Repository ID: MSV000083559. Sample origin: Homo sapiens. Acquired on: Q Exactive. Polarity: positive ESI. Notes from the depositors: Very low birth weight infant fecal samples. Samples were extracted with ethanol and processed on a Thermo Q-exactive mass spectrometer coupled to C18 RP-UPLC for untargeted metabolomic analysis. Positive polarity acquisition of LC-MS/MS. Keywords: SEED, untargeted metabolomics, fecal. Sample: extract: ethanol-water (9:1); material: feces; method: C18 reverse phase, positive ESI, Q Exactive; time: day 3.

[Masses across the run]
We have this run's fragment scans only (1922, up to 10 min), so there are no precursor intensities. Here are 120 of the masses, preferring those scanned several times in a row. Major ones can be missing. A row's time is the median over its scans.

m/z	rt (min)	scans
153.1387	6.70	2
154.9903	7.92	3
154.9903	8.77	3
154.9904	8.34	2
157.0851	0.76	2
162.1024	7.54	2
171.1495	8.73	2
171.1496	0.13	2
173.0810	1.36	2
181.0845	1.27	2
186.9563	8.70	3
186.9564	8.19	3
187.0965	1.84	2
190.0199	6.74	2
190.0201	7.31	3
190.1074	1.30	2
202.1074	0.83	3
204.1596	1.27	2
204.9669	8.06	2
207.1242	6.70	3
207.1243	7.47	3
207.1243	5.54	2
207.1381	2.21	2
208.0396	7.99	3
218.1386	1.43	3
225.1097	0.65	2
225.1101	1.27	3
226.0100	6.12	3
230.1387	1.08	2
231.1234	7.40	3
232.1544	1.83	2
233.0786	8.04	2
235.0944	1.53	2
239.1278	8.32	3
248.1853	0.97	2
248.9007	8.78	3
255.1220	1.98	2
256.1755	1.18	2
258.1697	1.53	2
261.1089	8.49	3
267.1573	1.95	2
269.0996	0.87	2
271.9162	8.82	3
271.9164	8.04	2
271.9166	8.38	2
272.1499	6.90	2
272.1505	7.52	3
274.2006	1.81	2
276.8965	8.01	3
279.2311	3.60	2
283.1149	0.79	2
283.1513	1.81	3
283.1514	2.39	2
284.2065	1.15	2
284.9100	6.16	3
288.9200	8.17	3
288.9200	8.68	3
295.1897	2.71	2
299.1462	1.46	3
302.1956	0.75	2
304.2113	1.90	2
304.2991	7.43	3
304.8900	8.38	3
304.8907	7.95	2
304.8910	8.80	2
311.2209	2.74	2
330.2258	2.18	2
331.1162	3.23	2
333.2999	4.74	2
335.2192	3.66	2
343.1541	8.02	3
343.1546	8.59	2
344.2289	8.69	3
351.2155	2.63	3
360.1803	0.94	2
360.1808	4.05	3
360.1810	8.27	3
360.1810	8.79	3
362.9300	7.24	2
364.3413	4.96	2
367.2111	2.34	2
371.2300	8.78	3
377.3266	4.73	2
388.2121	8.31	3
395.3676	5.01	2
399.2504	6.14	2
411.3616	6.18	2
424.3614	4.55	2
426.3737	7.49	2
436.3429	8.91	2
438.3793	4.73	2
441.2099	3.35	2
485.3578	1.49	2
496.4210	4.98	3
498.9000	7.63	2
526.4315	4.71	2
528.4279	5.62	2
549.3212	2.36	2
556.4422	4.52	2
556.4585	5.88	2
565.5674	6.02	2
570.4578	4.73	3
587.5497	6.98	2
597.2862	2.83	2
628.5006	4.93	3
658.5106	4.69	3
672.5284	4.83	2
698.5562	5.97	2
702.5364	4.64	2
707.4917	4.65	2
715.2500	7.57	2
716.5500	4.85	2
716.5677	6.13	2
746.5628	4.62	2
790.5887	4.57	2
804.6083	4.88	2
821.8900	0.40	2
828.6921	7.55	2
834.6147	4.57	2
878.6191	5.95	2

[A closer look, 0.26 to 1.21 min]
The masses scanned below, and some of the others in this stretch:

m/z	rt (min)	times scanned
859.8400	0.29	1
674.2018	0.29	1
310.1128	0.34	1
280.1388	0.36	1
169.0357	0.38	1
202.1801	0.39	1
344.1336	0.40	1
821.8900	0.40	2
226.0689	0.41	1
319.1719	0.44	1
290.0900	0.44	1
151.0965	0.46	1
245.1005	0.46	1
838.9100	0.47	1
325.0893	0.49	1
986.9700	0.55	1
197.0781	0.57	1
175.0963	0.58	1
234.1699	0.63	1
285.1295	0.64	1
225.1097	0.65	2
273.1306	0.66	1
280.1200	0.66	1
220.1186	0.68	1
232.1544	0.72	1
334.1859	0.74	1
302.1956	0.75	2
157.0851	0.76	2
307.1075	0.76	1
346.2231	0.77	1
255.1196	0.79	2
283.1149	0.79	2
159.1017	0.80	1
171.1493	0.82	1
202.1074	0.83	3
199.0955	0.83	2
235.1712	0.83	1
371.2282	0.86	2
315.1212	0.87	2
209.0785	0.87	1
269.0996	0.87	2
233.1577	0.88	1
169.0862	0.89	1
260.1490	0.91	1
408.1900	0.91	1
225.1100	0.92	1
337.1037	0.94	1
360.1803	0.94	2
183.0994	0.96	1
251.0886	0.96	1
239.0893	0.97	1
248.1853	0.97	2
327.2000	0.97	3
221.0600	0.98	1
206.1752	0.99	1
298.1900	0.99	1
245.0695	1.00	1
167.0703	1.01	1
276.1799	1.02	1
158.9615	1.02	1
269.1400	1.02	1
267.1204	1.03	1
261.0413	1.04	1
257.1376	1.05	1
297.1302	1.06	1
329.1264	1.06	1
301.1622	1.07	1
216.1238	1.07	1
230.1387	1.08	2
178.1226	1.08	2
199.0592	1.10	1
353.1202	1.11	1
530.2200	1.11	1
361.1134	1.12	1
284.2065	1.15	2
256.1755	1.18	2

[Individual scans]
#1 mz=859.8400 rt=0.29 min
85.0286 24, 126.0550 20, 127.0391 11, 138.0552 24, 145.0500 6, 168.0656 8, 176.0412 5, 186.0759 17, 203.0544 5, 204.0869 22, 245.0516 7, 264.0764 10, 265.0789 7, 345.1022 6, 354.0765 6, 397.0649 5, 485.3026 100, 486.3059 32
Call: By mass alone: 138.0552 C7H8NO2+, 85.0286 C4H5O2+. No formula scored well. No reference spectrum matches.

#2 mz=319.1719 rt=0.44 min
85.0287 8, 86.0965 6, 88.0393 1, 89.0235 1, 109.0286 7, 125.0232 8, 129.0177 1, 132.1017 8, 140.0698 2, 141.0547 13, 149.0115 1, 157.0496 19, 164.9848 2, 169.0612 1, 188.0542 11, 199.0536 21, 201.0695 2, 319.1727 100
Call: By mass alone: 109.0286 C6H5O2+, 89.0235 C3H5O3+, 88.0393 C3H6NO2+, 86.0965 C5H12N+, 85.0287 C4H5O2+. Commonly read as 86.0965 (leucine or isoleucine immonium), though other structures fit. No formula scored well. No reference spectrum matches.

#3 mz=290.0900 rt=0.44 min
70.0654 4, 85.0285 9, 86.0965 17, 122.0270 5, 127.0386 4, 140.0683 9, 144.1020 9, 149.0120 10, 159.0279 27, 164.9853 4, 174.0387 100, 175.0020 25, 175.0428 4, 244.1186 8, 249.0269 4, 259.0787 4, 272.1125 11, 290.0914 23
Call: By mass alone: 86.0965 C5H12N+, 85.0285 C4H5O2+. Commonly read as 86.0965 (leucine or isoleucine immonium), though other structures fit. No formula scored well. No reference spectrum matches.

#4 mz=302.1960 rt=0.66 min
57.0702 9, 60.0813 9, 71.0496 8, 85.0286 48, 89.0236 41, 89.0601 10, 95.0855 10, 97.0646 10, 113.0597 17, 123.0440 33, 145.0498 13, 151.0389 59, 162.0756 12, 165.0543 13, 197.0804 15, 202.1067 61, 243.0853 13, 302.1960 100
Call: Lipid: CAR 8:1;O (C15H27NO5, [M+H]+). Only the carbons, unsaturation and extra oxygens of the chain are known.
Peak formulas, by exact mass:
- 302.1960 C15H28NO5+ precursor
- 202.1067 C9H16NO4+
- 165.0543 C9H9O3+
- 162.0756 C6H12NO4+
- 151.0389 C8H7O3+
- 145.0498 C6H9O4+
- 123.0440 C7H7O2+
- 113.0597 C6H9O2+
- 97.0646 C6H9O+
- 95.0855 C7H11+
- 89.0601 C4H9O2+
- 89.0236 C3H5O3+
- 85.0286 C4H5O2+
- 71.0496 C4H7O+
- 60.0813 C3H10N+
- 57.0702 C4H9+

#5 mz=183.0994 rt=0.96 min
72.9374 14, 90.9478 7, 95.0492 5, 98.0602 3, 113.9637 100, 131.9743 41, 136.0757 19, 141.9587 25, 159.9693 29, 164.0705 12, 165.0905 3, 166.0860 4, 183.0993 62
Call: Best ion formula, uncertain: C6H11N6O+. This scan alone may not settle the call. Some main peaks are unassigned, so the spectrum may be mixed.

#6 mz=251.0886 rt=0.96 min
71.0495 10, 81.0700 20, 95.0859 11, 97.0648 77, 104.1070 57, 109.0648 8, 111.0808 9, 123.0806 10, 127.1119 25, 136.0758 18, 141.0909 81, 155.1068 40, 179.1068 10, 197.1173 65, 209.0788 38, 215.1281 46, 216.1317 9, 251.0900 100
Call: Best ion formula, uncertain: C11H16NaO5+. Another ion of the same compound would help confirm this. Estimated probability 0.79.
Peak formulas, by exact mass:
- 251.0900 C11H16NaO5+ precursor
- 209.0788 C9H14NaO4+ loss of C2H2O
- 155.1068 C9H15O2+ loss of C2HNaO3
- 141.0909 C8H13O2+
- 127.1119 C8H15O+
- 123.0806 C8H11O+
- 111.0808 C7H11O+
- 109.0648 C7H9O+
- 97.0648 C6H9O+
- 95.0859 C7H11+
- 81.0700 C6H9+
- 71.0495 C4H7O+

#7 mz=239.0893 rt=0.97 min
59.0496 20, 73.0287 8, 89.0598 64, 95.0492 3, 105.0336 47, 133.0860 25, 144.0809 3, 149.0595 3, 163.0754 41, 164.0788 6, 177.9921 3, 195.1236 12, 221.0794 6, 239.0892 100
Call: Best ion formula, uncertain: C10H16NaO5+. This scan alone may not settle the call. Estimated probability 0.70.
Peak formulas, by exact mass:
- 239.0892 C10H16NaO5+ precursor
- 221.0794 C10H14NaO4+ loss of H2O
- 163.0754 C10H11O2+
- 149.0595 C9H9O2+
- 133.0860 C6H13O3+
- 105.0336 C7H5O+
- 89.0598 C4H9O2+
- 73.0287 C3H5O2+
- 59.0496 C3H7O+

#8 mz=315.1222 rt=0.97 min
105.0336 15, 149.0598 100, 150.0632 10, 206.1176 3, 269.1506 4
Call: [M+H]+ of C18H18O5, probably Diethylene glycol dibenzoate, O=C(OCCOCCOC(=O)c1ccccc1)c1ccccc1. Estimated probability 0.84.
Chance of each structure for C18H18O5 [M+H]+:
- 0.84 Diethylene glycol dibenzoate, O=C(OCCOCCOC(=O)c1ccccc1)c1ccccc1
- 0.16 none of these
Peak formulas, by exact mass:
- 149.0598 C9H9O2+ (*CCOC(=O)c1ccccc1)
- 105.0336 C7H5O+ benzoyl

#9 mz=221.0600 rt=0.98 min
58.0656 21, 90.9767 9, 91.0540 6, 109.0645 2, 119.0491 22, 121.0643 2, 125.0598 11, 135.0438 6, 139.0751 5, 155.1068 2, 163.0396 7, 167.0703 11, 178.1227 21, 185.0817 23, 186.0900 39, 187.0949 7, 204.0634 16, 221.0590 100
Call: Best ion formula, uncertain: C10H10ClN4+. This scan alone may not settle the call.

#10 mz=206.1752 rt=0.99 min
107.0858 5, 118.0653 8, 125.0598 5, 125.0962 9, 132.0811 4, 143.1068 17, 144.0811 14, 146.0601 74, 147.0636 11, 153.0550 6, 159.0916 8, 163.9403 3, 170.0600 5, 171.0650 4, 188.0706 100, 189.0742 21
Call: Best ion formula, uncertain: C10H24NO3+. This scan alone may not settle the call. Some main peaks are unassigned, so the spectrum may be mixed.

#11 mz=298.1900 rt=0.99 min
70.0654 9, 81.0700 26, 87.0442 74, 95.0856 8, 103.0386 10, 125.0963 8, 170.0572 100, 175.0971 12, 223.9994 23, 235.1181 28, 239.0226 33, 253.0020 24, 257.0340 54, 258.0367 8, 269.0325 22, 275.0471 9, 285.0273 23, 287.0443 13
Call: By mass alone: 125.0963 C8H13O+, 95.0856 C7H11+, 87.0442 C4H7O2+, 81.0700 C6H9+, 70.0654 C4H8N+. No formula scored well. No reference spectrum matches.

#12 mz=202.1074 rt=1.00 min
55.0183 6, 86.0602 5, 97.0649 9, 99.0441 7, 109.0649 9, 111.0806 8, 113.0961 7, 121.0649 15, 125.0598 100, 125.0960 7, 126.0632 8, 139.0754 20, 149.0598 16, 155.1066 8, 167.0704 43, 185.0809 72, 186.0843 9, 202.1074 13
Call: The ion is C9H16NO4+. Estimated probability 1.00.
Peak formulas, by exact mass:
- 202.1074 C9H16NO4+ precursor
- 185.0809 C9H13O4+ loss of NH3
- 167.0704 C9H11O3+ loss of H2O + NH3
- 149.0598 C9H9O2+ loss of 2 H2O + NH3
- 139.0754 C8H11O2+ loss of CH5NO2
- 125.0960 C8H13O+ loss of CH3NO3
- 125.0598 C7H9O2+ loss of C2H7NO2
- 121.0649 C8H9O+
- 113.0961 C7H13O+ loss of C2H3NO3
- 111.0806 C7H11O+ loss of C2H5NO3
- 109.0649 C7H9O+ loss of C2H7NO3
- 99.0441 C5H7O2+
- 97.0649 C6H9O+
- 55.0183 C3H3O+

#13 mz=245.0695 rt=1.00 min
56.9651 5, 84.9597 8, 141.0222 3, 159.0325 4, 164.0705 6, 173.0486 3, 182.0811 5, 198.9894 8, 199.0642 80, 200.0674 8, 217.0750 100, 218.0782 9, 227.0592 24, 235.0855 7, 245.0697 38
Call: Likely metal adduct ion. Estimated probability 0.85.

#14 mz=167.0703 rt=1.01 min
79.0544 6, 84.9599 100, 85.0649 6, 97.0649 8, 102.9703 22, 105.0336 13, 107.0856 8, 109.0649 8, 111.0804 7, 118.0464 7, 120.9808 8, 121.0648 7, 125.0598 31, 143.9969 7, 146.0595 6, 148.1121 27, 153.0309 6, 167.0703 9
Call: The ion is C9H11O3+. Some main peaks are unassigned, so the spectrum may be mixed.

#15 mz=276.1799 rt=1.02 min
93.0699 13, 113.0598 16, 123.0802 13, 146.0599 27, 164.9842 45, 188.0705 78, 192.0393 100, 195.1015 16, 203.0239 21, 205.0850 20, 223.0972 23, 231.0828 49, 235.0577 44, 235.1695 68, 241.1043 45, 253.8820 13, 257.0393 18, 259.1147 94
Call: Best ion formula, uncertain: C13H26NO5+. This scan alone may not settle the call.

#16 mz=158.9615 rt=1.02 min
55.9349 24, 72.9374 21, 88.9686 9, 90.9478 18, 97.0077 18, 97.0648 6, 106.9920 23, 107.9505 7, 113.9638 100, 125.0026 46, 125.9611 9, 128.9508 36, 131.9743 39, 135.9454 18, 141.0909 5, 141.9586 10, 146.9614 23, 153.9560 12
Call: Likely salt cluster ion. Estimated probability 0.80.

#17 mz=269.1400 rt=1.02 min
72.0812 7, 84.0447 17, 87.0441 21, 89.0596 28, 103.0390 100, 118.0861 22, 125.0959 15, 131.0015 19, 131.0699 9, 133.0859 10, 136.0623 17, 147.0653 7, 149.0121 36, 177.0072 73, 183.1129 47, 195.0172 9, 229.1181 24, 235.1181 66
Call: By mass alone: 103.0390 C4H7O3+, 89.0596 C4H9O2+, 87.0441 C4H7O2+, 84.0447 C4H6NO+, 72.0812 C4H10N+. Commonly read as 89.0596 (polyethylene glycol unit), 84.0447 (glutamate or glutamine fragment), though other structures fit. No formula scored well. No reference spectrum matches.

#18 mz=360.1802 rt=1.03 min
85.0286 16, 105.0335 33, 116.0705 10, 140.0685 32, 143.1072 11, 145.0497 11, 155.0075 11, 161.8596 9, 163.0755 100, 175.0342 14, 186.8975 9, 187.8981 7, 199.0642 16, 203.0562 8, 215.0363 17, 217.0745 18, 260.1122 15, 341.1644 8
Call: Best ion formula, uncertain: C20H26NO5+. Estimated probability 0.75.
Chance of each structure for C20H22O5 [M+NH4]+:
- 0.13 Di(propylene glycol) dibenzoate, CC(COCC(C)OC(=O)c1ccccc1)OC(=O)c1ccccc1
- 0.10 2-(2-benzoyloxypropoxy)propyl benzoate, CC(COC(=O)c1ccccc1)OCC(C)OC(=O)c1ccccc1
- 0.77 none of these
Peak formulas, by exact mass:
- 217.0745 C12H11NO3+•
- 163.0755 C10H11O2+
- 145.0497 C6H9O4+
- 143.1072 C8H15O2+
- 116.0705 C5H10NO2+
- 105.0335 C7H5O+
- 85.0286 C4H5O2+

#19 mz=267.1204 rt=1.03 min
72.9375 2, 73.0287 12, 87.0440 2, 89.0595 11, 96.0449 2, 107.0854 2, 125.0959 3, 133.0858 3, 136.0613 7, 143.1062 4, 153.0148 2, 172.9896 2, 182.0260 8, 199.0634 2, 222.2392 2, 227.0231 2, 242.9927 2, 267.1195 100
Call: Ion C12H20NaO5+, likely [M+Na]+ of C12H20O5; structure open. This scan alone may not settle the call. Estimated probability 0.77.
Peak formulas, by exact mass:
- 267.1195 C12H20NaO5+ precursor
- 143.1062 C8H15O2+
- 133.0858 C6H13O3+
- 125.0959 C8H13O+
- 107.0854 C8H11+
- 89.0595 C4H9O2+
- 87.0440 C4H7O2+
- 73.0287 C3H5O2+

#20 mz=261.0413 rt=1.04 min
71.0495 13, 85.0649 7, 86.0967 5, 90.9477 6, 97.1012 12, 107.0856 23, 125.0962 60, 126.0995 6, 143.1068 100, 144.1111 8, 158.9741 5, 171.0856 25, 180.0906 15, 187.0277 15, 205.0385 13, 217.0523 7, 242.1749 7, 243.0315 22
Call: Neutral losses: H2O to 243.0315. By mass alone: 107.0856 C8H11+, 71.0495 C4H7O+. No formula scored well. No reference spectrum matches.

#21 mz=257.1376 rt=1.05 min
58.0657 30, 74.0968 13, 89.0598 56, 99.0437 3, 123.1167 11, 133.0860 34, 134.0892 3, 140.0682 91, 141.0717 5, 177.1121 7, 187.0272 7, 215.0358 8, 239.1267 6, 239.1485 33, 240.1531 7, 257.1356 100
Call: By mass alone: 123.1167 C9H15+, 89.0598 C4H9O2+, 74.0968 C4H12N+, 58.0657 C3H8N+. Commonly read as 89.0598 (polyethylene glycol unit), though other structures fit. No formula scored well. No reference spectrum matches.

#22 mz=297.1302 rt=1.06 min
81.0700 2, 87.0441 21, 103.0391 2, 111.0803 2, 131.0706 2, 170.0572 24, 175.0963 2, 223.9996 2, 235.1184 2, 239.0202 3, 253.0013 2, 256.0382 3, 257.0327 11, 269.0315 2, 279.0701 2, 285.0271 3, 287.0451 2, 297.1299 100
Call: By mass alone: 131.0706 C6H11O3+, 103.0391 C4H7O3+, 87.0441 C4H7O2+, 81.0700 C6H9+. No formula scored well. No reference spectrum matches.

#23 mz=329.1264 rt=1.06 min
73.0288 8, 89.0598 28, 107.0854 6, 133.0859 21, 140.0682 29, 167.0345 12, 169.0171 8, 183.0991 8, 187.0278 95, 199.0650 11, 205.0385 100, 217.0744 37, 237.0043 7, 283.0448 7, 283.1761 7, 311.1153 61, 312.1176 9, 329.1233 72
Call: Neutral losses: H2O to 311.1153. By mass alone: 107.0854 C8H11+, 89.0598 C4H9O2+, 73.0288 C3H5O2+. Commonly read as 89.0598 (polyethylene glycol unit), though other structures fit. No formula scored well. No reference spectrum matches.

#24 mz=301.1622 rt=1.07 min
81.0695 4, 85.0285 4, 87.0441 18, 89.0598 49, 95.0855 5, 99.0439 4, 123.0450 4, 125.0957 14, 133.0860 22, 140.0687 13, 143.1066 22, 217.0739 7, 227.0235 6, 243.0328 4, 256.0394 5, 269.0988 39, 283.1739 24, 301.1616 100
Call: Best ion formula, uncertain: C13H26NaO6+. Another ion of the same compound would help confirm this. Estimated probability 0.80.
Peak formulas, by exact mass:
- 301.1616 C13H26NaO6+ precursor
- 143.1066 C8H15O2+
- 133.0860 C6H13O3+
- 125.0957 C8H13O+
- 123.0450 C7H7O2+
- 99.0439 C5H7O2+
- 95.0855 C7H11+
- 89.0598 C4H9O2+
- 87.0441 C4H7O2+
- 85.0285 C4H5O2+
- 81.0695 C6H9+

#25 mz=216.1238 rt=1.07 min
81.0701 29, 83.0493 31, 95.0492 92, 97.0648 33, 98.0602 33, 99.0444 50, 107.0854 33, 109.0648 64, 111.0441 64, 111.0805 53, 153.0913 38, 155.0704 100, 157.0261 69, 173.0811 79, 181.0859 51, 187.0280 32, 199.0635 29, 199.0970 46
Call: Best ion formula, uncertain: C10H18NO4+. Estimated probability 0.81.
Peak formulas, by exact mass:
- 199.0970 C10H15O4+ loss of NH3
- 181.0859 C10H13O3+ loss of H2O + NH3
- 173.0811 C8H13O4+ loss of C2H5N
- 155.0704 C8H11O3+ loss of C2H7NO
- 153.0913 C9H13O2+ loss of CH5NO2
- 111.0805 C7H11O+
- 111.0441 C6H7O2+
- 109.0648 C7H9O+
- 107.0854 C8H11+
- 99.0444 C5H7O2+
- 97.0648 C6H9O+
- 95.0492 C6H7O+
- 83.0493 C5H7O+
- 81.0701 C6H9+

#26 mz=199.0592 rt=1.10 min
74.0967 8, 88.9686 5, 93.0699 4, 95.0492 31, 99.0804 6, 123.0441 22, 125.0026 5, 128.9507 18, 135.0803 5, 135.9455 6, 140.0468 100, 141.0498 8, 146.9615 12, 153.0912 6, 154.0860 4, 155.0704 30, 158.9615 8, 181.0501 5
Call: [M+H]+ of C9H10O5; a weak lead is Syringic acid, COc1cc(C(=O)O)cc(OC)c1O or something close to it. Estimated probability 0.54. Likely class: Benzene and substituted derivatives.
Chance of each structure for C9H10O5 [M+H]+:
- 0.20 Syringic acid, COc1cc(C(=O)O)cc(OC)c1O
- 0.18 3-Hydroxy-4,5-dimethoxybenzoic acid, COc1cc(C(=O)O)cc(O)c1OC
- 0.62 none of these
Peak formulas, by exact mass:
- 181.0501 C9H9O4+ loss of H2O
- 155.0704 C8H11O3+ loss of CO2
- 140.0468 C7H8O3+•
- 123.0441 C7H7O2+ loss of C2H4O3
- 99.0804 C6H11O+ loss of C3O4
- 95.0492 C6H7O+

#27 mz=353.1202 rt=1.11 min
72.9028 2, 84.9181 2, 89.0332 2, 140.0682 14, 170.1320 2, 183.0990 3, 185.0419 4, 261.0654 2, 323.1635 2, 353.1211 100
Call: Best ion formula, uncertain: C15H22NaO8+. This scan alone may not settle the call.

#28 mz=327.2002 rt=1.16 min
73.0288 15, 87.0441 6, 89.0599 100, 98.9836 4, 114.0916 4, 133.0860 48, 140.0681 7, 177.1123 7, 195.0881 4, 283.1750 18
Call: Tentatively heptaethylene glycol, OCCOCCOCCOCCOCCOCCOCCO (C14H30O8, [M+H]+). Estimated probability 0.59. Likely class: Organooxygen compounds.
Chance of each structure for C14H30O8 [M+H]+:
- 0.59 heptaethylene glycol, OCCOCCOCCOCCOCCOCCOCCO
- 0.41 none of these
Peak formulas, by exact mass:
- 283.1750 C12H27O7+ loss of C2H4O
- 177.1123 C8H17O4+
- 133.0860 C6H13O3+
- 89.0599 C4H9O2+
- 87.0441 C4H7O2+
- 73.0288 C3H5O2+

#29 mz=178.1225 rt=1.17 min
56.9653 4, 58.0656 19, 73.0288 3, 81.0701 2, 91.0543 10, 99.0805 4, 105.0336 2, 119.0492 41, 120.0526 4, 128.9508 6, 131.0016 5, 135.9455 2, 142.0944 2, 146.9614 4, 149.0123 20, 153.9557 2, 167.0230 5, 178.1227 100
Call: Ion C11H16NO+, likely [M]+ of C11H16NO; structure open. Estimated probability 0.80.
Chance of each structure for C11H16NO [M]+:
- 0.50 trimethyl(phenacyl)azanium, C[N+](C)(C)CC(=O)c1ccccc1
- 0.50 none of these
Peak formulas, by exact mass:
- 178.1227 C11H16NO+ precursor
- 119.0492 C8H7O+ loss of C3H9N
- 105.0336 C7H5O+ loss of C4H11N
- 99.0805 C6H11O+ loss of C5H5N
- 91.0543 C7H7+ loss of C4H9NO
- 81.0701 C6H9+ loss of C5H7NO
- 58.0656 C3H8N+

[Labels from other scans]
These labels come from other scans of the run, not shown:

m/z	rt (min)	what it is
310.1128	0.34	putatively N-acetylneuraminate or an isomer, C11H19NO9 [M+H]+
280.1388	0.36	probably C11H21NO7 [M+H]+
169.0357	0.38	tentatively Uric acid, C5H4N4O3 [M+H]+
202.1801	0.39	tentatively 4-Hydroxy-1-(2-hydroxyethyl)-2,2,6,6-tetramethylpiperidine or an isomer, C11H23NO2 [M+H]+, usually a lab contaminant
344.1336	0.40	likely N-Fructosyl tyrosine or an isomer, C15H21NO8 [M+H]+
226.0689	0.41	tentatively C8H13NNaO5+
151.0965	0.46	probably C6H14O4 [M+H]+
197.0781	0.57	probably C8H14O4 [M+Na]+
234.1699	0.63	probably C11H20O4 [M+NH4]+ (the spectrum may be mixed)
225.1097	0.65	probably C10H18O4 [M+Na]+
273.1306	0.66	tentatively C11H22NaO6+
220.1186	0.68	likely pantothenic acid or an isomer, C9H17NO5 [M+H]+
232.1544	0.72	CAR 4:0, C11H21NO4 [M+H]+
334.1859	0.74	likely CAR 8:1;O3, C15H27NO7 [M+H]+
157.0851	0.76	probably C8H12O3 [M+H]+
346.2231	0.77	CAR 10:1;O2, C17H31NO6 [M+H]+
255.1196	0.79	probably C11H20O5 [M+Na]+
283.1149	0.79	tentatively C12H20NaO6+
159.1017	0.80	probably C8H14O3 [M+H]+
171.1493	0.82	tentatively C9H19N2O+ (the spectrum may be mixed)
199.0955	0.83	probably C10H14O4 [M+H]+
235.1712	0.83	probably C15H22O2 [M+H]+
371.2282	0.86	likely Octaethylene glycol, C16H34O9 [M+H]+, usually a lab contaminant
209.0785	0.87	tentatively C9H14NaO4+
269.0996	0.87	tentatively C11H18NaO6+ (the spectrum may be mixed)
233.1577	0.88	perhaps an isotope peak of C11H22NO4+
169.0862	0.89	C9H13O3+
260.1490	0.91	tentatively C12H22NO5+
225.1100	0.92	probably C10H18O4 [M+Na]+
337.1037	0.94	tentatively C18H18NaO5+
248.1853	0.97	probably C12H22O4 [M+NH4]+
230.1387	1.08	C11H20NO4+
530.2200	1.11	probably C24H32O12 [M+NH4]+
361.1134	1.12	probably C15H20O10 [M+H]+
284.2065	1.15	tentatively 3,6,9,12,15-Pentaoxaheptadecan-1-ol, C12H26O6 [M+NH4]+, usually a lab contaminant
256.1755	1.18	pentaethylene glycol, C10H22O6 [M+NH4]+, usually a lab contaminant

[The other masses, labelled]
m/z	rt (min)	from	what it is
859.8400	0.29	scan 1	no label
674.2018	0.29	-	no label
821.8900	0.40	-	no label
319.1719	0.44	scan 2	no label
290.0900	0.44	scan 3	no label
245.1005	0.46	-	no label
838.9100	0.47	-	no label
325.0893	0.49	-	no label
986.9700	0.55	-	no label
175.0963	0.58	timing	probably [M+H]+ of the molecule that gives 197.0781 (C8H14O4)
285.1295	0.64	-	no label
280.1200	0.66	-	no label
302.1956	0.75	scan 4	CAR 8:1;O, C15H27NO5 [M+H]+
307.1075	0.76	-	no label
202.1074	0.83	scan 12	C9H16NO4+
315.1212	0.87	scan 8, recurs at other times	likely Diethylene glycol dibenzoate, C18H18O5 [M+H]+, usually a lab contaminant (perhaps background, or a peak's tail)
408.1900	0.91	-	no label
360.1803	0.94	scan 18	tentatively C20H26NO5+
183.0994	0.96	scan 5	tentatively C6H11N6O+ (the spectrum may be mixed)
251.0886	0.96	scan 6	tentatively C11H16NaO5+
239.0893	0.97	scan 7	tentatively C10H16NaO5+
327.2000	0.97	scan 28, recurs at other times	tentatively heptaethylene glycol, C14H30O8 [M+H]+, usually a lab contaminant (perhaps background, or a peak's tail)
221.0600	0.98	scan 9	tentatively C10H10ClN4+
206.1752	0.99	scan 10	tentatively C10H24NO3+ (the spectrum may be mixed)
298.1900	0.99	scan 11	no label
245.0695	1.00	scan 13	probably a metal adduct ion
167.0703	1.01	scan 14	probably C9H11O3+ (the spectrum may be mixed)
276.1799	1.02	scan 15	tentatively C13H26NO5+
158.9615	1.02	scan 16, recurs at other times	probably a salt cluster ion (perhaps background, or a peak's tail)
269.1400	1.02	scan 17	no label
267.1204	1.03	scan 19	probably C12H20O5 [M+Na]+
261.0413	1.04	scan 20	no label
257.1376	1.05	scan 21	no label
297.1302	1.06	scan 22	no label
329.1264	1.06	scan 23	no label
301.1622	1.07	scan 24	tentatively C13H26NaO6+
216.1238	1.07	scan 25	tentatively C10H18NO4+
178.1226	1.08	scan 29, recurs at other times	probably C11H16NO [M]+ (perhaps background, or a peak's tail)
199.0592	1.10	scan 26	tentatively Syringic acid or an isomer, C9H10O5 [M+H]+
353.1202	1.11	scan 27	tentatively C15H22NaO8+

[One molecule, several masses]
- At 0.57 min, 2 masses probably come from one molecule, C8H14O4: 197.0781 [M+Na]+ and 175.0963 [M+H]+.